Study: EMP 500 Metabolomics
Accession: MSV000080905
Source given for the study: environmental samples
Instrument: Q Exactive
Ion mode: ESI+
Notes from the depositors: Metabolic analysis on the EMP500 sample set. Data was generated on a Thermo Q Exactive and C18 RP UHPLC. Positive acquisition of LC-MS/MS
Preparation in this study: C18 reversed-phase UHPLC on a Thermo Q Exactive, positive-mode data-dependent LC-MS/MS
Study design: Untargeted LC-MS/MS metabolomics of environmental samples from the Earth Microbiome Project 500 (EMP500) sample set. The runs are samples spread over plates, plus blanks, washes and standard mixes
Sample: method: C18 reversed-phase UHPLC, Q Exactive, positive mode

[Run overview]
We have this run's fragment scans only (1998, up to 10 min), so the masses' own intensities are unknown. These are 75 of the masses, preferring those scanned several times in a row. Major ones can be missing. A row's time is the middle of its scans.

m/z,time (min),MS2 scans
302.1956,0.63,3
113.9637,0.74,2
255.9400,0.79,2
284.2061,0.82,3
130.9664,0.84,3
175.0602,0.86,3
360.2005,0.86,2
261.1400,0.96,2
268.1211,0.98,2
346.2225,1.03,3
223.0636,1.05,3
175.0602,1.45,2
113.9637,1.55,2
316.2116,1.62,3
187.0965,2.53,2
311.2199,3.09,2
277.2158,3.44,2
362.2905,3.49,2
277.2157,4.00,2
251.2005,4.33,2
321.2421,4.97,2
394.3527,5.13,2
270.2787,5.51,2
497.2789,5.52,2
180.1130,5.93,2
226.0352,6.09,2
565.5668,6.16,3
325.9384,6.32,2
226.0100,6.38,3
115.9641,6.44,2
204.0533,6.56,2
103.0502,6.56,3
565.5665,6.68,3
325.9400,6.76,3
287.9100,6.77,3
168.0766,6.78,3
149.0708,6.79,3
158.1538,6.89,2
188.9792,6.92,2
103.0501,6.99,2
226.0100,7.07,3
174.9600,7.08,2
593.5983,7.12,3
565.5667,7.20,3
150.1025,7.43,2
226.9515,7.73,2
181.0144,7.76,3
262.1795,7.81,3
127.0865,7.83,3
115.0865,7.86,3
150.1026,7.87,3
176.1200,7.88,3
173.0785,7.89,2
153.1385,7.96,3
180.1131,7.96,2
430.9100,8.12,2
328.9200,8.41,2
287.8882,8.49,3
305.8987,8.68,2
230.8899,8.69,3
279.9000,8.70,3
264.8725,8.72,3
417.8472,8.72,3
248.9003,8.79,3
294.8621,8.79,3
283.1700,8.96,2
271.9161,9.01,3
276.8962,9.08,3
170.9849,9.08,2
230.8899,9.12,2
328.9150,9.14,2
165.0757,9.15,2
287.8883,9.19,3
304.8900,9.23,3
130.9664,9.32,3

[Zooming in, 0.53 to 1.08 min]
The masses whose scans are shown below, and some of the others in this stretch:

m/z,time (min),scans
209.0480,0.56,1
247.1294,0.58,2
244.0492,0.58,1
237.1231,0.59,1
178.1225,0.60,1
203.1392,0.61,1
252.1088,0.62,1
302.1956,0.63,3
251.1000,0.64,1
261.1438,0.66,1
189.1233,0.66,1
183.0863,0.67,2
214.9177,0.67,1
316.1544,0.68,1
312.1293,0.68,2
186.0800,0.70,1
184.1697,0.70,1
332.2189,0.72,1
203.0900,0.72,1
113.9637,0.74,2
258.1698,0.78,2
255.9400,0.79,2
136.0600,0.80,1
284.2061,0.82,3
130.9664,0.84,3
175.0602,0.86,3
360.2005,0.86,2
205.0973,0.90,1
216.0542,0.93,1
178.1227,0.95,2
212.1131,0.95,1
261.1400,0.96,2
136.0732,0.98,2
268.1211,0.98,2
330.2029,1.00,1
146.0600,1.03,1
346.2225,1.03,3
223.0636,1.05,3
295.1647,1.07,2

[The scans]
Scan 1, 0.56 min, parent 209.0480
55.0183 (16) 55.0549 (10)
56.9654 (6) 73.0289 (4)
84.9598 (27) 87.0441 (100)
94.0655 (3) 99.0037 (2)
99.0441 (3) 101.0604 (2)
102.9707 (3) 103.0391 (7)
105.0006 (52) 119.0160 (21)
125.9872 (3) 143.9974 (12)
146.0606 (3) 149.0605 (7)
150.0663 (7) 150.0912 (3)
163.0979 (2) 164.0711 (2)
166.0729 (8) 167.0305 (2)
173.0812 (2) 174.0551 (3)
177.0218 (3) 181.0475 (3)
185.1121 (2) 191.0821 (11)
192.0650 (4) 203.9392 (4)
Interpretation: C7H13O5S+; most likely C7H12O5S as [M+H]+. No structure assigned. Confidence 0.93.
Peaks: m/z 55.0183 C3H3O+; m/z 55.0549 C4H7+; m/z 73.0289 C3H5O2+; m/z 87.0441 C4H7O2+; m/z 103.0391 C4H7O3+; m/z 105.0006 C3H5O2S+; m/z 119.0160 C4H7O2S+ (loss of C3H6O3)
Candidates for C7H12O5S [M+H]+, with the chance of each: COC(=O)CCS(=O)CCC(=O)O (in silico) 20%; not listed 80%

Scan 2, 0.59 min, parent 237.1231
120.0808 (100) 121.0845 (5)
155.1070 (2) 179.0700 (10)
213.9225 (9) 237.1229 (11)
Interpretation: C12H17N2O3+; most likely C12H16N2O3 as [M+H]+. No structure assigned. Confidence 0.96. Likely class: Carboxylic acids and derivatives.
Peaks: m/z 120.0808 C8H10N+; m/z 179.0700 C10H11O3+ (loss of C2H6N2); m/z 237.1229 C12H17N2O3+ (precursor)

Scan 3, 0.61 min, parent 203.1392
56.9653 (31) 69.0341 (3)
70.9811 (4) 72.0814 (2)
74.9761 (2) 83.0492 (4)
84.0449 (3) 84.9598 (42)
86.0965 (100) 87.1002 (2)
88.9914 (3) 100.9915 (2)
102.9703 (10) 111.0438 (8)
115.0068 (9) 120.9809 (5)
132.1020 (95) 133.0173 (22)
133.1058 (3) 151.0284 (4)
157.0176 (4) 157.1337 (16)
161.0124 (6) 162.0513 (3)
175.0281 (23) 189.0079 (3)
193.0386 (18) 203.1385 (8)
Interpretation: C9H19N2O3+; most likely C9H18N2O3 as [M+H]+. No structure assigned. Confidence 0.99.
Peaks: m/z 83.0492 C5H7O+; m/z 86.0965 C5H12N+; m/z 111.0438 C6H7O2+; m/z 132.1020 C6H14NO2+ (loss of C3H5NO); m/z 157.1337 C8H17N2O+ (loss of CH2O2); m/z 203.1385 C9H19N2O3+ (precursor)
Candidates for C9H18N2O3 [M+H]+, with the chance of each: Ala-Leu, CC(C)CC(NC(=O)C(C)N)C(=O)O 35%; Ala-Ile, CCC(C)C(NC(=O)C(C)N)C(=O)O 35%; not listed 30%

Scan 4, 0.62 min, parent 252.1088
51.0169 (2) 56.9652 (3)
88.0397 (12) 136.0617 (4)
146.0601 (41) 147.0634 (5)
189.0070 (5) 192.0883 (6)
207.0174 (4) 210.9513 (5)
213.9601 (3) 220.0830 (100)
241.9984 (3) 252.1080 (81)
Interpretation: The ion is C10H14N5O3+. Confidence 0.99.
Peaks: m/z 88.0397 C3H6NO2+; m/z 192.0883 C8H10N5O+ (loss of C2H4O2); m/z 220.0830 C9H10N5O2+ (loss of CH4O); m/z 252.1080 C10H14N5O3+ (precursor)

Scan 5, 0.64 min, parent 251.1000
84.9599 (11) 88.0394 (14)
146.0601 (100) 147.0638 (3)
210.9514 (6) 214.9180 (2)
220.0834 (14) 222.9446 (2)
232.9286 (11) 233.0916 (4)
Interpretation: The ion is C10H16N2NaO4+. Another ion of the same compound would help confirm this. Confidence 0.94.
Peaks: m/z 88.0394 C3H6NO2+; m/z 146.0601 C9H8NO+

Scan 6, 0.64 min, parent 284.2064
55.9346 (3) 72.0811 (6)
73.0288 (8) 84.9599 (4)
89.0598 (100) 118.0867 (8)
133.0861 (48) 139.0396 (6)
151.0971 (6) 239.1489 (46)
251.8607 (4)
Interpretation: C12H30NO6+; most likely C12H26O6 as [M+NH4]+. No structure assigned. Confidence 0.90. Likely class: Organooxygen compounds.
Peaks: m/z 73.0288 C3H5O2+; m/z 89.0598 C4H9O2+; m/z 133.0861 C6H13O3+; m/z 151.0971 C6H15O4+; m/z 239.1489 C10H23O6+ (loss of C2H7N)
Candidates for C12H26O6 [M+NH4]+, with the chance of each: 3,6,9,12,15-Pentaoxaheptadecan-1-ol, CCOCCOCCOCCOCCOCCO 54%; not listed 46%

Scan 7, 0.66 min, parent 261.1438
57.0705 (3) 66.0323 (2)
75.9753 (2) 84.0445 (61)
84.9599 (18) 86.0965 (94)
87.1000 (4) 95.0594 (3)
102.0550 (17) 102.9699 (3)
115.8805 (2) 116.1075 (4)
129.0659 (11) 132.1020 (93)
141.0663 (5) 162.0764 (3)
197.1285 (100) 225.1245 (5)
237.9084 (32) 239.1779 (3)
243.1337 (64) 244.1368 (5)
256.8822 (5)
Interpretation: C11H21N2O5+; most likely C11H20N2O5 as [M+H]+. No structure assigned. Confidence 0.96. Likely class: Carboxylic acids and derivatives.
Peaks: m/z 84.0445 C4H6NO+; m/z 86.0965 C5H12N+; m/z 102.0550 C4H8NO2+; m/z 129.0659 C5H9N2O2+; m/z 132.1020 C6H14NO2+; m/z 141.0663 C6H9N2O2+; m/z 197.1285 C10H17N2O2+ (loss of CH2O2 + H2O); m/z 225.1245 C11H17N2O3+ (loss of 2 H2O); m/z 243.1337 C11H19N2O4+ (loss of H2O)
Candidates for C11H20N2O5 [M+H]+, with the chance of each: glutamylisoleucine, CCC(C)C(NC(=O)C(N)CCC(=O)O)C(=O)O 43%; Glu-Leu, CC(C)CC(NC(=O)C(N)CCC(=O)O)C(=O)O 3%; gamma-Glu-Ile, CCC(C)C(NC(=O)CCC(N)C(=O)O)C(=O)O 3%; not listed 51%

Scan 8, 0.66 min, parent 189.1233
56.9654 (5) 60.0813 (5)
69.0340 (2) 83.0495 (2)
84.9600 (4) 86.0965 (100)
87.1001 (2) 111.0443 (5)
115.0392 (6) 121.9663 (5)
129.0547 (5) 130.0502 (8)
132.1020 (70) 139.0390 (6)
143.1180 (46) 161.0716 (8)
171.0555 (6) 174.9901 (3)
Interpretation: C8H17N2O3+; most likely C8H16N2O3 as [M+H]+. No structure assigned. Confidence 0.93. Likely class: Carboxylic acids and derivatives.
Peaks: m/z 60.0813 C3H10N+; m/z 86.0965 C5H12N+; m/z 111.0443 C6H7O2+; m/z 115.0392 C5H7O3+ (loss of C3H10N2); m/z 129.0547 C6H9O3+ (loss of C2H8N2); m/z 130.0502 C5H8NO3+ (loss of C3H9N); m/z 132.1020 C6H14NO2+ (loss of C2H3NO); m/z 143.1180 C7H15N2O+ (loss of CH2O2)
Candidates for C8H16N2O3 [M+H]+, with the chance of each: Gly-Ile, CCC(C)C(NC(=O)CN)C(=O)O 15%; Gly-Leu, CC(C)CC(NC(=O)CN)C(=O)O 12%; not listed 73%

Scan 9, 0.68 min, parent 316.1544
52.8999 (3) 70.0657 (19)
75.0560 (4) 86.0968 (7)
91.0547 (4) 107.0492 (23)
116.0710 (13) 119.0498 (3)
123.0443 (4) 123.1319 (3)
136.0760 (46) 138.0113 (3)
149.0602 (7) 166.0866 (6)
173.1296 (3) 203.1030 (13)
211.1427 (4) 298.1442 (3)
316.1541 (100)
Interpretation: C18H22NO4+; most likely C18H21NO4 as [M+H]+. No structure assigned. Confidence 0.81.
Peaks: m/z 70.0657 C4H8N+; m/z 86.0968 C5H12N+; m/z 91.0547 C7H7+; m/z 107.0492 C7H7O+; m/z 116.0710 C5H10NO2+; m/z 119.0498 C8H7O+; m/z 123.0443 C7H7O2+; m/z 136.0760 C8H10NO+; m/z 149.0602 C9H9O2+; m/z 166.0866 C9H12NO2+; m/z 298.1442 C18H20NO3+ (loss of H2O); m/z 316.1541 C18H22NO4+ (precursor)

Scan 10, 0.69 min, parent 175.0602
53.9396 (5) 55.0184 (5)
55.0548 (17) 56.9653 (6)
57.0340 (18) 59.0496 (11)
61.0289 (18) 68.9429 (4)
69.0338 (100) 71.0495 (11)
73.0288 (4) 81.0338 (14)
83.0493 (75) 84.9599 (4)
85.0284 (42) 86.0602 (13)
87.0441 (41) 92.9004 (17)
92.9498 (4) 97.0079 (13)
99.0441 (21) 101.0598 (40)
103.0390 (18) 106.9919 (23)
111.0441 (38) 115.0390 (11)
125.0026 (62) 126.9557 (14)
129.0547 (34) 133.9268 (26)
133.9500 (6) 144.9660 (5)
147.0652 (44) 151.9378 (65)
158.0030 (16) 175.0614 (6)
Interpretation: The ion is C7H11O5+. Confidence 0.99.
Peaks: m/z 55.0184 C3H3O+; m/z 55.0548 C4H7+; m/z 57.0340 C3H5O+; m/z 59.0496 C3H7O+; m/z 61.0289 C2H5O2+; m/z 69.0338 C4H5O+; m/z 71.0495 C4H7O+; m/z 73.0288 C3H5O2+; m/z 81.0338 C5H5O+ (loss of C2H6O4); m/z 83.0493 C5H7O+ (loss of C2H4O4); m/z 85.0284 C4H5O2+ (loss of C3H6O3); m/z 87.0441 C4H7O2+ (loss of C3H4O3); m/z 99.0441 C5H7O2+ (loss of C2H4O3); m/z 101.0598 C5H9O2+ (loss of C2H2O3); m/z 103.0390 C4H7O3+ (loss of C3H4O2); m/z 111.0441 C6H7O2+ (loss of CH2O2 + H2O); m/z 115.0390 C5H7O3+ (loss of C2H4O2); m/z 129.0547 C6H9O3+ (loss of CH2O2); m/z 147.0652 C6H11O4+ (loss of CO); m/z 175.0614 C7H11O5+ (precursor)
Candidates, with the chance of each: O=COC1COC2C(O)COC12 as [M+H]+ 29%; O=COC(CO)C1OCC(O)C1O as [M+H-H2O]+ 6%; [2-(3,4-dihydroxyoxolan-2-yl)-2-hydroxyethyl] formate, O=COCC(O)C1OCC(O)C1O as [M+H-H2O]+ 3%; not listed 62%

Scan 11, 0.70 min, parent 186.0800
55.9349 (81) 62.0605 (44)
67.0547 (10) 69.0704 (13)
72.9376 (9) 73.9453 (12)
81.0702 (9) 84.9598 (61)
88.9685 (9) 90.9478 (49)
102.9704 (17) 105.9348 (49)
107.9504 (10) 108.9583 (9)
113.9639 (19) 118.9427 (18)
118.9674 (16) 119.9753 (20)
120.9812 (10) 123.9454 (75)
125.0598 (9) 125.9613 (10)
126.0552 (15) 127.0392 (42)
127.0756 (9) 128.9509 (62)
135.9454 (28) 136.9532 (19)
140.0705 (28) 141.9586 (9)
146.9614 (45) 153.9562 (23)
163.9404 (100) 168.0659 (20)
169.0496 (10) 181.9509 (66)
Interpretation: Fragments with one fitting formula: 81.0702 C6H9+, 69.0704 C5H9+, 67.0547 C5H7+, 62.0605 C2H8NO+. No formula scored well. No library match.

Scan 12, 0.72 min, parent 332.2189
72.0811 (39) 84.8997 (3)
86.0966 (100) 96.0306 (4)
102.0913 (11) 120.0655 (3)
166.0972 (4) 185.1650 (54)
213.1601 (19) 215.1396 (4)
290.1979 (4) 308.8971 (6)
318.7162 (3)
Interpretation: C15H30N3O5+; most likely C15H29N3O5 as [M+H]+. No structure assigned. Confidence 0.96.
Peaks: m/z 72.0811 C4H10N+; m/z 86.0966 C5H12N+; m/z 102.0913 C5H12NO+; m/z 166.0972 C8H12N3O+; m/z 185.1650 C10H21N2O+; m/z 213.1601 C11H21N2O2+
Candidates for C15H29N3O5 [M+H]+, with the chance of each: Leu-Val-Thr, CC(C)CC(N)C(=O)NC(C(=O)NC(C(=O)O)C(C)O)C(C)C 9%; Ile-Val-Thr, CCC(C)C(N)C(=O)NC(C(=O)NC(C(=O)O)C(C)O)C(C)C 3%; not listed 88%

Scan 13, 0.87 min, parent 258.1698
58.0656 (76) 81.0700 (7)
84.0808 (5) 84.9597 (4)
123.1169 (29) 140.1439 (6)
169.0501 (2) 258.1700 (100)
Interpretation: C13H24NO4+; most likely C13H23NO4 as [M+H]+. No structure assigned. Confidence 0.99.
Peaks: m/z 58.0656 C3H8N+; m/z 81.0700 C6H9+; m/z 84.0808 C5H10N+; m/z 123.1169 C9H15+; m/z 140.1439 C9H18N+; m/z 258.1700 C13H24NO4+ (precursor)
Candidates for C13H23NO4 [M+H]+, with the chance of each: 4-oxo-4-(2,2,6,6-tetramethylpiperidin-4-yl)oxybutanoic acid, CC1(C)CC(OC(=O)CCC(=O)O)CC(C)(C)N1 39%; COC(=O)CC(=O)OC1CC(C)(C)NC(C)(C)C1 7%; not listed 54%

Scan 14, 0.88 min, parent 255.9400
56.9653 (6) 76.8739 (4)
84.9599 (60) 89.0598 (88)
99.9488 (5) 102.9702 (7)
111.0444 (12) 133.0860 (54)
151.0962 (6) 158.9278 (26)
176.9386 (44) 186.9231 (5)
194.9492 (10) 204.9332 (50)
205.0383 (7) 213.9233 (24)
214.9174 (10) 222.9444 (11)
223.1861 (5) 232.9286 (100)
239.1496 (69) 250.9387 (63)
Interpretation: Likely inorganic or metal-containing ion. Confidence 0.80.

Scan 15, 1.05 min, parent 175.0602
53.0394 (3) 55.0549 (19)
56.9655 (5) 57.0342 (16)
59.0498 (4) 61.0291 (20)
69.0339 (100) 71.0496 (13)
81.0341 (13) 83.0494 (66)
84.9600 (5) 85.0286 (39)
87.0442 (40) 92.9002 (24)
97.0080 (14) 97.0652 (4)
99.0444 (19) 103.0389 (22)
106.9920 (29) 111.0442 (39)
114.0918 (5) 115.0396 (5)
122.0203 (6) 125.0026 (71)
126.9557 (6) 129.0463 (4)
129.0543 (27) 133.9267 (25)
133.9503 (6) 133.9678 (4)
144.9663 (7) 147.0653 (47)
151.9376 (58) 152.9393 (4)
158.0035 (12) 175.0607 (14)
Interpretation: The ion is C7H11O5+. Confidence 0.99.
Peaks: m/z 55.0549 C4H7+; m/z 57.0342 C3H5O+; m/z 61.0291 C2H5O2+; m/z 69.0339 C4H5O+; m/z 71.0496 C4H7O+; m/z 81.0341 C5H5O+ (loss of C2H6O4); m/z 83.0494 C5H7O+ (loss of C2H4O4); m/z 85.0286 C4H5O2+ (loss of C3H6O3); m/z 87.0442 C4H7O2+ (loss of C3H4O3); m/z 97.0652 C6H9O+ (loss of CH2O4); m/z 99.0444 C5H7O2+ (loss of C2H4O3); m/z 103.0389 C4H7O3+ (loss of C3H4O2); m/z 111.0442 C6H7O2+ (loss of CH2O2 + H2O); m/z 115.0396 C5H7O3+ (loss of C2H4O2); m/z 129.0543 C6H9O3+ (loss of CH2O2); m/z 147.0653 C6H11O4+ (loss of CO); m/z 175.0607 C7H11O5+ (precursor)
Candidates, with the chance of each: O=COC1COC2C(O)COC12 as [M+H]+ 29%; O=COC(CO)C1OCC(O)C1O as [M+H-H2O]+ 6%; [2-(3,4-dihydroxyoxolan-2-yl)-2-hydroxyethyl] formate, O=COCC(O)C1OCC(O)C1O as [M+H-H2O]+ 3%; not listed 62%

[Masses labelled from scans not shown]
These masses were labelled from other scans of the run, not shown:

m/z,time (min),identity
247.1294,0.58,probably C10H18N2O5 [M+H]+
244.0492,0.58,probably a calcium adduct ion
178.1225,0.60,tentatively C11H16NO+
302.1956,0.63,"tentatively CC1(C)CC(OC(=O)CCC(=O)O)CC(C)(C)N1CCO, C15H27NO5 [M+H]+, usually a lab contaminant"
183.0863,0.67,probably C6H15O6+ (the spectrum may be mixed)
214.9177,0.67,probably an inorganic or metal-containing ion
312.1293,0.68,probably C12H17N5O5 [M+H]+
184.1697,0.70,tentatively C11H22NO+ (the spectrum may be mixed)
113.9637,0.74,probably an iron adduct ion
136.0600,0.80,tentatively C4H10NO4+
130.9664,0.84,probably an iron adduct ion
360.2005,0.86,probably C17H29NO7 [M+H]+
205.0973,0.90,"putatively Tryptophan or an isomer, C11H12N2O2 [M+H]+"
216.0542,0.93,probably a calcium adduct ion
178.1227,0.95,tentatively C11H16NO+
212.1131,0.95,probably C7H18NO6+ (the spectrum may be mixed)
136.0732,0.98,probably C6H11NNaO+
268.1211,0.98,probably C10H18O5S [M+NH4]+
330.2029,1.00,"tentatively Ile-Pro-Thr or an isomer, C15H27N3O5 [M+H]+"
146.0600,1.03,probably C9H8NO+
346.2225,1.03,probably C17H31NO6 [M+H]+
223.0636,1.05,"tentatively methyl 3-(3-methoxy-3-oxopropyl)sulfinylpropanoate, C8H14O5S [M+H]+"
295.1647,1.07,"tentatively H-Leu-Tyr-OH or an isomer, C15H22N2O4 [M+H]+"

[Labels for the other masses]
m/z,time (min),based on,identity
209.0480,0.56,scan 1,probably C7H12O5S [M+H]+
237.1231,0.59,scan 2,probably C12H16N2O3 [M+H]+
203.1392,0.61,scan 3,probably C9H18N2O3 [M+H]+
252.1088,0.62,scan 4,C10H14N5O3+
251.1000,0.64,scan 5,probably C10H16N2NaO4+
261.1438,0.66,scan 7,probably C11H20N2O5 [M+H]+
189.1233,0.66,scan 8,probably C8H16N2O3 [M+H]+
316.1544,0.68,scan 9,probably C18H21NO4 [M+H]+
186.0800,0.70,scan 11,not assigned
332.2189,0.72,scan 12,probably C15H29N3O5 [M+H]+
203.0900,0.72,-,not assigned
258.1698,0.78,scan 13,probably C13H23NO4 [M+H]+
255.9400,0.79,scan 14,probably an inorganic or metal-containing ion
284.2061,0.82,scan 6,probably C12H26O6 [M+NH4]+
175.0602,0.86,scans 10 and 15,C7H11O5+
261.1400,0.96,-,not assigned